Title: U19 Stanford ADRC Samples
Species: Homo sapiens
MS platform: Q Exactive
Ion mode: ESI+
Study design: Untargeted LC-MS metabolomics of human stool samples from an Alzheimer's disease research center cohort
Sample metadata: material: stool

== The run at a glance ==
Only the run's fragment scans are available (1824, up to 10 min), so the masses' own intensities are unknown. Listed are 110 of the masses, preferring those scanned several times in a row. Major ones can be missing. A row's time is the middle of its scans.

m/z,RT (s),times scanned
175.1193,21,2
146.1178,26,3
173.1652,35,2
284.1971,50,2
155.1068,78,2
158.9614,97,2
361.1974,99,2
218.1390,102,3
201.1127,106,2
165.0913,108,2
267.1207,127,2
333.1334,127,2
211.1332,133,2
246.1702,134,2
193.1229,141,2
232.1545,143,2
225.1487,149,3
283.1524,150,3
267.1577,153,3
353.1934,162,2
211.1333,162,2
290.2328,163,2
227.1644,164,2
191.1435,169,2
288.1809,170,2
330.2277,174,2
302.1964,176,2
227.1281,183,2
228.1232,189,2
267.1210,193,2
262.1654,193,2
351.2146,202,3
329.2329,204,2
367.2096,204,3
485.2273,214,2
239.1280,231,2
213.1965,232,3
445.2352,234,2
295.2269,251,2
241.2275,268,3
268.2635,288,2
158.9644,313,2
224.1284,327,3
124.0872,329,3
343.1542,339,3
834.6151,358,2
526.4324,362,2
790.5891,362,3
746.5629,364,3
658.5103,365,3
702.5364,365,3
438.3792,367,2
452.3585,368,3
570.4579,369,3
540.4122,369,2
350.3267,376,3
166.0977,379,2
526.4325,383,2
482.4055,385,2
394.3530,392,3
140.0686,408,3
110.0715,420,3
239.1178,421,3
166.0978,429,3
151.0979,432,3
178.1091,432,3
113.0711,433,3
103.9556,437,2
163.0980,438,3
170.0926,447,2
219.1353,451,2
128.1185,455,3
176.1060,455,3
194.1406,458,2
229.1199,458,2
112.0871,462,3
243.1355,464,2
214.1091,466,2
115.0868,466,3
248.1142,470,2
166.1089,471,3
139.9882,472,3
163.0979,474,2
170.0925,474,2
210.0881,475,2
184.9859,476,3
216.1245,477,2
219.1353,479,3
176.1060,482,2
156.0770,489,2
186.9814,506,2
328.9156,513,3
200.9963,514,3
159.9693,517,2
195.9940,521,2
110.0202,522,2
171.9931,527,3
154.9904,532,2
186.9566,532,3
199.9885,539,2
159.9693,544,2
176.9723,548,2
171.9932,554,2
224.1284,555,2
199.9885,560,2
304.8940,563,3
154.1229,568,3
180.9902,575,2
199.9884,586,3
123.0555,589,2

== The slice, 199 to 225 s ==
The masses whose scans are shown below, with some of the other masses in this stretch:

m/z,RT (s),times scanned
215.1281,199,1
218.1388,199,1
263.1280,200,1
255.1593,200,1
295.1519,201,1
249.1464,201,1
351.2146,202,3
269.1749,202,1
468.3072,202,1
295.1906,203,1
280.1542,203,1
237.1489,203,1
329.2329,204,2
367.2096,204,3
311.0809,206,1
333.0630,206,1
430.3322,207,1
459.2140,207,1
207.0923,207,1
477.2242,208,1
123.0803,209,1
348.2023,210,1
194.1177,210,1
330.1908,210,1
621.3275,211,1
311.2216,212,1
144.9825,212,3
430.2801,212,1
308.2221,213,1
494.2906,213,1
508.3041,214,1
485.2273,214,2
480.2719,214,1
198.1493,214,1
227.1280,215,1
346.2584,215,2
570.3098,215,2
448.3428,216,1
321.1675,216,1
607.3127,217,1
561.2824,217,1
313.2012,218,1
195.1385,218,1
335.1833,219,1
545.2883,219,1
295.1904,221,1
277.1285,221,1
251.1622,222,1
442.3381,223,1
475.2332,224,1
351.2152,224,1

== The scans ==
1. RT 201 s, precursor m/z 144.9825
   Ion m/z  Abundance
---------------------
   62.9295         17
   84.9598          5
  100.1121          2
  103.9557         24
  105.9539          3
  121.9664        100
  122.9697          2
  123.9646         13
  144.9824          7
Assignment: Reads as inorganic or metal-containing ion.

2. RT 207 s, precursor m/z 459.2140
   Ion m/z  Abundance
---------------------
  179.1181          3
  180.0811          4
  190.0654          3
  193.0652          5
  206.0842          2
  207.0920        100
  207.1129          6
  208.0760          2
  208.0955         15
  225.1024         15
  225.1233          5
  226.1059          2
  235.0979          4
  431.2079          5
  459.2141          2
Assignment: Tentatively CCCCc1nc(C)c(CC(=O)O)c(=O)n1Cc1ccc(-c2ccccc2-c2nn[nH]n2)cc1 (C25H26N6O3, [M+H]+). Class: Benzene and substituted derivatives.
Candidates for C25H26N6O3 [M+H]+, with the chance of each: CCCCc1nc(C)c(CC(=O)O)c(=O)n1Cc1ccc(-c2ccccc2-c2nn[nH]n2)cc1 (0.54); CC(O)CCC1=NC2(CCC(=O)C2)C(=O)N1Cc1ccc(-c2ccccc2-c2nn[nH]n2)cc1 (in silico) (0.03); not listed (0.43)
Fragment ions: m/z 193.0652 C14H9O+; m/z 207.0920 C14H11N2+; m/z 207.1129 C11H15N2O2+; m/z 225.1024 C14H13N2O+; m/z 225.1233 C11H17N2O3+; m/z 459.2141 C25H27N6O3+ precursor

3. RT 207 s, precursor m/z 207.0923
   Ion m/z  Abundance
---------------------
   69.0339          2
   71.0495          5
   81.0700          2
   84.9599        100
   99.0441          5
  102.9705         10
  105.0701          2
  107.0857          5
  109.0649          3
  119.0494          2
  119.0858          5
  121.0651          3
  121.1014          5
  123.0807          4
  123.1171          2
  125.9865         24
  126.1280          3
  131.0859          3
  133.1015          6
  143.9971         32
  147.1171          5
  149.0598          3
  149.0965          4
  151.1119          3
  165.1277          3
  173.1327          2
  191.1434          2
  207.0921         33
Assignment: Likely calcium adduct ion: CaC8H15N4+.

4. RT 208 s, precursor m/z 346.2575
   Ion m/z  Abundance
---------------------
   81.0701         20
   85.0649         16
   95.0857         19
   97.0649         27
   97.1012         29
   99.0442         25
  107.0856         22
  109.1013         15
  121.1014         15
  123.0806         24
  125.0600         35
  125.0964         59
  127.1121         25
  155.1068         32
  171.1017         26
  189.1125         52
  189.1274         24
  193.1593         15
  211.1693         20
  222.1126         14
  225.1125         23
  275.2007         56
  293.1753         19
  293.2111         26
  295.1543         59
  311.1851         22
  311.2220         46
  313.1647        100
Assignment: C18H36NO5+; most likely C18H32O5 as [M+NH4]+. No structure assigned.
Fragment ions: m/z 81.0701 C6H9+; m/z 85.0649 C5H9O+; m/z 95.0857 C7H11+; m/z 97.0649 C6H9O+; m/z 97.1012 C7H13+; m/z 99.0442 C5H7O2+; m/z 107.0856 C8H11+; m/z 109.1013 C8H13+; m/z 121.1014 C9H13+; m/z 123.0806 C8H11O+; m/z 125.0600 C7H9O2+; m/z 125.0964 C8H13O+; m/z 127.1121 C8H15O+; m/z 155.1068 C9H15O2+; m/z 171.1017 C9H15O3+; m/z 189.1125 C9H17O4+; m/z 189.1274 C13H17O+; m/z 211.1693 C13H23O2+; m/z 275.2007 C18H27O2+; m/z 293.2111 C18H29O3+ loss of 2 H2O + NH3; m/z 311.2220 C18H31O4+ loss of H2O + NH3

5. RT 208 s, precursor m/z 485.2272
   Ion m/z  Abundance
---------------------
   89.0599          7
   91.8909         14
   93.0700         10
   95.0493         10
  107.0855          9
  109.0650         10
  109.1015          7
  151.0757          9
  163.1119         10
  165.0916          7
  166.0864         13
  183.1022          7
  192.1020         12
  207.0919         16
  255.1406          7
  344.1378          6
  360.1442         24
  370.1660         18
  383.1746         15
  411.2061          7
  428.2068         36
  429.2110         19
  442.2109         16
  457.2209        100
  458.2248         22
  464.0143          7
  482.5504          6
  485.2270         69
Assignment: Fragments with one fitting formula: 165.0916 C10H13O2+, 163.1119 C11H15O+, 109.1015 C8H13+, 109.0650 C7H9O+, 107.0855 C8H11+, 95.0493 C6H7O+, 93.0700 C7H9+, 89.0599 C4H9O2+.

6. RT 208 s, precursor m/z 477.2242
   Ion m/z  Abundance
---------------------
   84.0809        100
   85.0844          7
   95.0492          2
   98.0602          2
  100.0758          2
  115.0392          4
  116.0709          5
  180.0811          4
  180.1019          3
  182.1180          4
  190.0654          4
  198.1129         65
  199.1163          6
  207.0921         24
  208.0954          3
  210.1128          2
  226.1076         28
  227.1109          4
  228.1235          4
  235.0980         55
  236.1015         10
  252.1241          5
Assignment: Best ion formula, uncertain: C25H29N6O4+.
Fragment ions: m/z 84.0809 C5H10N+; m/z 115.0392 C5H7O3+; m/z 116.0709 C5H10NO2+; m/z 180.0811 C13H10N+; m/z 190.0654 C14H8N+; m/z 198.1129 C10H16NO3+; m/z 207.0921 C14H11N2+; m/z 226.1076 C11H16NO4+; m/z 228.1235 C11H18NO4+; m/z 235.0980 C14H11N4+

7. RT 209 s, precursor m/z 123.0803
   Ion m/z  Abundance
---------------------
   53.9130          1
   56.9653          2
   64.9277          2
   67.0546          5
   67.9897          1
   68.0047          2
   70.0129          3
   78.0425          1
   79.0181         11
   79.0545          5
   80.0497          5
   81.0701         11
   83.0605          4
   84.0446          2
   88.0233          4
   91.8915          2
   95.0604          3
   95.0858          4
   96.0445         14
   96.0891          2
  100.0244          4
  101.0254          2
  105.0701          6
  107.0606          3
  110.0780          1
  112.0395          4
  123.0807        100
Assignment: C8H11O+; most likely C8H10O as [M+H]+. No structure assigned.

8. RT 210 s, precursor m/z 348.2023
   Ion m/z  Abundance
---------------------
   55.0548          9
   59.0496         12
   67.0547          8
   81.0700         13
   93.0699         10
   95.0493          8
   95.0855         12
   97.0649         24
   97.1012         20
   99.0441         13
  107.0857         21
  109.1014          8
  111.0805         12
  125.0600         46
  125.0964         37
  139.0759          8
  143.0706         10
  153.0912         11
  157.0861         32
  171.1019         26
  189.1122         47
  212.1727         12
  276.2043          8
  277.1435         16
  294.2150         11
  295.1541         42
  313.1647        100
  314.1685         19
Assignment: Best ion formula, uncertain: C16H30NO7+.
Fragment ions: m/z 55.0548 C4H7+; m/z 59.0496 C3H7O+; m/z 67.0547 C5H7+; m/z 81.0700 C6H9+; m/z 93.0699 C7H9+; m/z 95.0493 C6H7O+; m/z 95.0855 C7H11+; m/z 97.0649 C6H9O+; m/z 97.1012 C7H13+; m/z 99.0441 C5H7O2+; m/z 107.0857 C8H11+; m/z 109.1014 C8H13+; m/z 111.0805 C7H11O+; m/z 125.0600 C7H9O2+; m/z 125.0964 C8H13O+; m/z 139.0759 C8H11O2+; m/z 143.0706 C7H11O3+; m/z 153.0912 C9H13O2+; m/z 157.0861 C8H13O3+; m/z 171.1019 C9H15O3+; m/z 189.1122 C9H17O4+; m/z 277.1435 C16H21O4+; m/z 295.1541 C16H23O5+ loss of 2 H2O + NH3; m/z 313.1647 C16H25O6+ loss of H2O + NH3

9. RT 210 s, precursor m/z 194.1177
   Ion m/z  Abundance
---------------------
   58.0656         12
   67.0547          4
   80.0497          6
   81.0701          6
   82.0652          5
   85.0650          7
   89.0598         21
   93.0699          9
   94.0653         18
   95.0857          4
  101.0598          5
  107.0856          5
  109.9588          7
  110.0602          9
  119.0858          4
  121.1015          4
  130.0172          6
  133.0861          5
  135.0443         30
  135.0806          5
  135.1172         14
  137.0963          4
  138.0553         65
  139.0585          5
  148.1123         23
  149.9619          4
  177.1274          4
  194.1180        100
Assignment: C11H16NO2+; most likely C11H15NO2 as [M+H]+. No structure assigned.
Fragment ions: m/z 58.0656 C3H8N+; m/z 67.0547 C5H7+; m/z 80.0497 C5H6N+; m/z 81.0701 C6H9+; m/z 82.0652 C5H8N+; m/z 85.0650 C5H9O+; m/z 93.0699 C7H9+; m/z 94.0653 C6H8N+; m/z 95.0857 C7H11+ loss of C4H5NO2; m/z 101.0598 C5H9O2+ loss of C6H7N; m/z 107.0856 C8H11+ loss of C3H5NO2; m/z 110.0602 C6H8NO+ loss of C5H8O; m/z 119.0858 C9H11+ loss of C2H5NO2; m/z 121.1015 C9H13+ loss of C2H3NO2; m/z 135.0443 C8H7O2+ loss of C3H9N; m/z 135.0806 C9H11O+ loss of C2H5NO; m/z 135.1172 C10H15+ loss of CHNO2; m/z 137.0963 C9H13O+ loss of C2H3NO; m/z 138.0553 C7H8NO2+ loss of C4H8; m/z 148.1123 C10H14N+ loss of CH2O2; m/z 194.1180 C11H16NO2+ precursor

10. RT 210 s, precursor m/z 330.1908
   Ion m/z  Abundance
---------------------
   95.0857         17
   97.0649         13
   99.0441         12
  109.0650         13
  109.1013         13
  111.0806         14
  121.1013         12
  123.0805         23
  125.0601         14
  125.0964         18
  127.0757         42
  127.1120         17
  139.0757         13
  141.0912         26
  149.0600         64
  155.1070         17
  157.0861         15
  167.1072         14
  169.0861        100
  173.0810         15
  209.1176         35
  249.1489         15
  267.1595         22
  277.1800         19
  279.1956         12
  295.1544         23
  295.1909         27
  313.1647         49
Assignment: C16H28NO6+; most likely C16H24O6 as [M+NH4]+. No structure assigned.
Fragment ions: m/z 95.0857 C7H11+; m/z 97.0649 C6H9O+; m/z 99.0441 C5H7O2+; m/z 109.0650 C7H9O+; m/z 109.1013 C8H13+; m/z 111.0806 C7H11O+; m/z 121.1013 C9H13+; m/z 123.0805 C8H11O+; m/z 125.0601 C7H9O2+; m/z 125.0964 C8H13O+; m/z 127.0757 C7H11O2+; m/z 127.1120 C8H15O+; m/z 139.0757 C8H11O2+; m/z 141.0912 C8H13O2+; m/z 149.0600 C9H9O2+; m/z 155.1070 C9H15O2+; m/z 157.0861 C8H13O3+; m/z 167.1072 C10H15O2+; m/z 169.0861 C9H13O3+; m/z 173.0810 C8H13O4+; m/z 209.1176 C12H17O3+; m/z 249.1489 C15H21O3+; m/z 267.1595 C15H23O4+ loss of CH5NO2; m/z 295.1544 C16H23O5+ loss of H2O + NH3; m/z 313.1647 C16H25O6+ loss of NH3

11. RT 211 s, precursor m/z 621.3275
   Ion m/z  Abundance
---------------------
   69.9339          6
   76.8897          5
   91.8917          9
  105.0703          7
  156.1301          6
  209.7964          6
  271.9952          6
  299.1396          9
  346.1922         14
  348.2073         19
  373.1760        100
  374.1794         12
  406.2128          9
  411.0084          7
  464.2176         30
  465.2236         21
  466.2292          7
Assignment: Best ion formula, uncertain: C34H45N4O7+.
Fragment ions: m/z 105.0703 C8H9+; m/z 299.1396 C17H19N2O3+; m/z 346.1922 C22H24N3O+; m/z 348.2073 C22H26N3O+; m/z 373.1760 C20H25N2O5+; m/z 406.2128 C24H28N3O3+; m/z 464.2176 C26H30N3O5+

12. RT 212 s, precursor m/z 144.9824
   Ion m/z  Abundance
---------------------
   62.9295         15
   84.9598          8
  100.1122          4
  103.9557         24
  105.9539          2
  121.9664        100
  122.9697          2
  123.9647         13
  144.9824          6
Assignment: Reads as inorganic or metal-containing ion.

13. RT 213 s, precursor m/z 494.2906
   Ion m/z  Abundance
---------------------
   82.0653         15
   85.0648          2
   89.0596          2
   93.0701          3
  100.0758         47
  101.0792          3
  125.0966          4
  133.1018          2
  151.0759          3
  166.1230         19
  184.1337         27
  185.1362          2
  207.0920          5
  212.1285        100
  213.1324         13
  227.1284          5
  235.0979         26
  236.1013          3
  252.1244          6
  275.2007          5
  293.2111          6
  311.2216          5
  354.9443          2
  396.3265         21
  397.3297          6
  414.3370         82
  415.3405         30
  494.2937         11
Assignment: Fragments with one fitting formula: 166.1230 C10H16NO+, 100.0758 C5H10NO+, 82.0653 C5H8N+.

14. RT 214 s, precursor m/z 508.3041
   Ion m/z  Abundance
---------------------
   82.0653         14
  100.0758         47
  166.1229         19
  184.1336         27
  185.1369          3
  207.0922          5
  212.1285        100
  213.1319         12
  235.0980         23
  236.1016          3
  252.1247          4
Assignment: Fragments with one fitting formula: 166.1229 C10H16NO+, 100.0758 C5H10NO+, 82.0653 C5H8N+.

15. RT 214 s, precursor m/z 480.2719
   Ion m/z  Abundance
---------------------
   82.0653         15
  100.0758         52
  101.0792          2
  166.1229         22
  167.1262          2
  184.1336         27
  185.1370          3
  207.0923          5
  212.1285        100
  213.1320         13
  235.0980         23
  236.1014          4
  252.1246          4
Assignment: Fragments with one fitting formula: 166.1229 C10H16NO+, 100.0758 C5H10NO+, 82.0653 C5H8N+.

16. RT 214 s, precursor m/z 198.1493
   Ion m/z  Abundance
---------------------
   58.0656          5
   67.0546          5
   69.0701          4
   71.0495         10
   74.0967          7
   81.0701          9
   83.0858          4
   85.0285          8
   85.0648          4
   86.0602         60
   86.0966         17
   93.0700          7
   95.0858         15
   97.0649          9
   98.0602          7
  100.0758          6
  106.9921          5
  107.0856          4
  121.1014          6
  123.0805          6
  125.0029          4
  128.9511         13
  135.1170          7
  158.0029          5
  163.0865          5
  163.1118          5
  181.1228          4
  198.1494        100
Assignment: Best ion formula, uncertain: C11H20NO2+.
Fragment ions: m/z 58.0656 C3H8N+; m/z 67.0546 C5H7+; m/z 69.0701 C5H9+; m/z 71.0495 C4H7O+; m/z 74.0967 C4H12N+; m/z 81.0701 C6H9+; m/z 83.0858 C6H11+; m/z 85.0285 C4H5O2+; m/z 85.0648 C5H9O+; m/z 86.0602 C4H8NO+; m/z 86.0966 C5H12N+; m/z 93.0700 C7H9+; m/z 95.0858 C7H11+; m/z 97.0649 C6H9O+; m/z 98.0602 C5H8NO+; m/z 100.0758 C5H10NO+ loss of C6H10O; m/z 107.0856 C8H11+ loss of C3H9NO2; m/z 121.1014 C9H13+ loss of C2H7NO2; m/z 123.0805 C8H11O+ loss of C3H9NO; m/z 135.1170 C10H15+ loss of CH5NO2; m/z 163.1118 C11H15O+ loss of H2O + NH3; m/z 181.1228 C11H17O2+ loss of NH3; m/z 198.1494 C11H20NO2+ precursor

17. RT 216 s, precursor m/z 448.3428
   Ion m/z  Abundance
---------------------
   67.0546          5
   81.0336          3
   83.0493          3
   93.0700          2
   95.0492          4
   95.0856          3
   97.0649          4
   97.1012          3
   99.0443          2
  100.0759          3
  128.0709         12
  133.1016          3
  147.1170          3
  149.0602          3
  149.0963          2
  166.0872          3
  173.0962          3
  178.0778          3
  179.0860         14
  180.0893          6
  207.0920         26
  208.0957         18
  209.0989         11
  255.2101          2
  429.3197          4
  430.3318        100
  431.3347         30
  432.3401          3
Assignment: Best ion formula, uncertain: C27H46NO4+.
Fragment ions: m/z 67.0546 C5H7+; m/z 128.0709 C6H10NO2+; m/z 179.0860 C14H11+; m/z 430.3318 C27H44NO3+ loss of H2O

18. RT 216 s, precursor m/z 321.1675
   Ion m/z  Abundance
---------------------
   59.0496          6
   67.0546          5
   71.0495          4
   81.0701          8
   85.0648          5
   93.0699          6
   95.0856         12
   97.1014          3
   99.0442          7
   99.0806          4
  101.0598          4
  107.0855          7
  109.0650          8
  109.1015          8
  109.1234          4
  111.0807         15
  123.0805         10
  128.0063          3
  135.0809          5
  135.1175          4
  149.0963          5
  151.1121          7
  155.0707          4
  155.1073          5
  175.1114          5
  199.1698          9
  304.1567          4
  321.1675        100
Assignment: C16H26NaO5+; most likely C16H26O5 as [M+Na]+. No structure assigned. Another ion of the same compound would help confirm this.
Fragment ions: m/z 59.0496 C3H7O+; m/z 67.0546 C5H7+; m/z 71.0495 C4H7O+; m/z 81.0701 C6H9+; m/z 85.0648 C5H9O+; m/z 93.0699 C7H9+; m/z 95.0856 C7H11+; m/z 97.1014 C7H13+; m/z 99.0442 C5H7O2+; m/z 99.0806 C6H11O+; m/z 101.0598 C5H9O2+; m/z 107.0855 C8H11+; m/z 109.0650 C7H9O+; m/z 109.1015 C8H13+; m/z 111.0807 C7H11O+; m/z 123.0805 C8H11O+; m/z 135.0809 C9H11O+; m/z 135.1175 C10H15+; m/z 149.0963 C10H13O+; m/z 151.1121 C10H15O+; m/z 155.0707 C8H11O3+; m/z 155.1073 C9H15O2+; m/z 175.1114 C12H15O+; m/z 199.1698 C12H23O2+; m/z 321.1675 C16H26NaO5+ precursor

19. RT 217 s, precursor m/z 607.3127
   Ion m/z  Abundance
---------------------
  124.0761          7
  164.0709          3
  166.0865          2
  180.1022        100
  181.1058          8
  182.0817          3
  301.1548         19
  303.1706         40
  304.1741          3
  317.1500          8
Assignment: Best ion formula, uncertain: C33H43N4O7+. Class: Tetrapyrroles and derivatives.
Fragment ions: m/z 124.0761 C7H10NO+; m/z 180.1022 C10H14NO2+; m/z 301.1548 C17H21N2O3+; m/z 303.1706 C17H23N2O3+; m/z 317.1500 C17H21N2O4+

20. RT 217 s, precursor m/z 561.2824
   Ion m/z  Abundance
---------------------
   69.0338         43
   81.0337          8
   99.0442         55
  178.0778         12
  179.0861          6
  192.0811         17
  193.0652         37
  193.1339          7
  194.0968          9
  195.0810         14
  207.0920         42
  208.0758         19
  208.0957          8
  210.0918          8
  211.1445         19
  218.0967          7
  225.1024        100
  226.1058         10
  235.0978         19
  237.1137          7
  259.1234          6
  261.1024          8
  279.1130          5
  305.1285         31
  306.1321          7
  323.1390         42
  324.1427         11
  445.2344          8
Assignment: C30H37N6O5+; most likely C30H36N6O5 as [M+H]+. No structure assigned.
Fragment ions: m/z 69.0338 C4H5O+; m/z 81.0337 C5H5O+; m/z 99.0442 C5H7O2+; m/z 178.0778 C14H10+•; m/z 179.0861 C14H11+; m/z 192.0811 C14H10N+; m/z 193.0652 C14H9O+; m/z 193.1339 C11H17N2O+; m/z 194.0968 C14H12N+; m/z 195.0810 C14H11O+; m/z 207.0920 C14H11N2+; m/z 208.0758 C14H10NO+; m/z 210.0918 C14H12NO+; m/z 211.1445 C11H19N2O2+; m/z 218.0967 C16H12N+; m/z 225.1024 C14H13N2O+; m/z 237.1137 C14H13N4+; m/z 259.1234 C18H15N2+; m/z 261.1024 C17H13N2O+; m/z 279.1130 C17H15N2O2+; m/z 305.1285 C19H17N2O2+; m/z 323.1390 C19H19N2O3+; m/z 445.2344 C25H29N6O2+

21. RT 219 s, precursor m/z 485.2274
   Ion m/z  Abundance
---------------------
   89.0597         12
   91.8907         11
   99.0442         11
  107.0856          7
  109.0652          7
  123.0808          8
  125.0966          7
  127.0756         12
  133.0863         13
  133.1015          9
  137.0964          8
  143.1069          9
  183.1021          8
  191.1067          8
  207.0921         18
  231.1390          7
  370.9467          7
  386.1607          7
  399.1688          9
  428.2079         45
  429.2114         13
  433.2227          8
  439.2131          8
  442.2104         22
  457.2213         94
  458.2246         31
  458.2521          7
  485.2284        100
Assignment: Fragments with one fitting formula: 143.1069 C8H15O2+, 137.0964 C9H13O+, 133.1015 C10H13+, 133.0863 C6H13O3+, 127.0756 C7H11O2+, 125.0966 C8H13O+, 123.0808 C8H11O+, 109.0652 C7H9O+, 107.0856 C8H11+, 99.0442 C5H7O2+, 89.0597 C4H9O2+.

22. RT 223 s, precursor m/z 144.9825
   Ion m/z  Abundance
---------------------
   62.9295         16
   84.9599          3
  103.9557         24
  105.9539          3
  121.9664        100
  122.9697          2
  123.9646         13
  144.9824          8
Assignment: Reads as inorganic or metal-containing ion.

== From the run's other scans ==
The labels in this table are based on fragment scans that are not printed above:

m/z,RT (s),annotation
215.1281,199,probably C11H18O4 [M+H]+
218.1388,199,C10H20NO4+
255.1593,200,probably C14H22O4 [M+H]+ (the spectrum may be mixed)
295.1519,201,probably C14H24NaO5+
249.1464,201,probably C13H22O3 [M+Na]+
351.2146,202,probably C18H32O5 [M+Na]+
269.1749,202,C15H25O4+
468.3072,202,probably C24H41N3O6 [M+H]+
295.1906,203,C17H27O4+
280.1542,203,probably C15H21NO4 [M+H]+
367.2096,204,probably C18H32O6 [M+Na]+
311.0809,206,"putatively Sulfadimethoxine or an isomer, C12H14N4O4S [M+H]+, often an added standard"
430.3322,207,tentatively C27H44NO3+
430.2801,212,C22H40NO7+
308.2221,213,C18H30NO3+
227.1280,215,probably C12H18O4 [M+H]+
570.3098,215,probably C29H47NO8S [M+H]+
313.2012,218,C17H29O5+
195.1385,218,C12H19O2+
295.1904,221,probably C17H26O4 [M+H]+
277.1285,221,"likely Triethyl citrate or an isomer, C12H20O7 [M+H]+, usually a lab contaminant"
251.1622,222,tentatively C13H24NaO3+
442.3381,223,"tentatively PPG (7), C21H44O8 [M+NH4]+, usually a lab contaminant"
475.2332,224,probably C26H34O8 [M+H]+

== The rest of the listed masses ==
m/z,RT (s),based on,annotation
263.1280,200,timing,probably [M+H-NH3]+ of the molecule that gives 280.1542 (C15H21NO4)
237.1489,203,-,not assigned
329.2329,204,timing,probably [M+H]+ of the molecule that gives 351.2146 (C18H32O5)
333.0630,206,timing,"probably [M+Na]+ of the molecule that gives 311.0809 (putatively Sulfadimethoxine or an isomer), often an added standard"
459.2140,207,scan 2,"tentatively CCCCc1nc(C)c(CC(=O)O)c(=O)n1Cc1ccc(-c2ccccc2-c2nn[nH]n2)cc1, C25H26N6O3 [M+H]+"
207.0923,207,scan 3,probably a calcium adduct ion
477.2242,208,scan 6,tentatively C25H29N6O4+
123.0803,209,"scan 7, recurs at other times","probably C8H10O [M+H]+ (perhaps background, or a peak's tail)"
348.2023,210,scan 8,tentatively C16H30NO7+
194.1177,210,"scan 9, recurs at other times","probably C11H15NO2 [M+H]+ (perhaps background, or a peak's tail)"
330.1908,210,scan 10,probably C16H24O6 [M+NH4]+
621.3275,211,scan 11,tentatively C34H45N4O7+
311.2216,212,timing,probably [M+H-H2O]+ of the molecule that gives 346.2584 (C18H32O5)
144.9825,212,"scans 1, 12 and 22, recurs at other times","probably an inorganic or metal-containing ion (perhaps background, or a peak's tail)"
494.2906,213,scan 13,not assigned
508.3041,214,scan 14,not assigned
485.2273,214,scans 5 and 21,not assigned
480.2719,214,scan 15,not assigned
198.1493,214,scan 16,tentatively C11H20NO2+
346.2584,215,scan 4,probably C18H32O5 [M+NH4]+
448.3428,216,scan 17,tentatively C27H46NO4+
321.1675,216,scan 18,probably C16H26O5 [M+Na]+
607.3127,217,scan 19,tentatively C33H43N4O7+
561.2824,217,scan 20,probably C30H36N6O5 [M+H]+
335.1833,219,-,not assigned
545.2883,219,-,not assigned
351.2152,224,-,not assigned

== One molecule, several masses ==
- At 202 s, 2 masses probably come from one molecule, C18H32O5: 351.2146 [M+Na]+ and 329.2329 [M+H]+.
- At 203 s, 2 masses probably come from one molecule, C15H21NO4: 280.1542 [M+H]+ and 263.1280 [M+H-NH3]+.
- At 206 s, 2 masses probably come from one molecule, putatively Sulfadimethoxine or an isomer (C12H14N4O4S), often an added standard: 311.0809 [M+H]+ and 333.0630 [M+Na]+.
- At 215 s, 2 masses probably come from one molecule, C18H32O5: 346.2584 [M+NH4]+ and 311.2216 [M+H-H2O]+.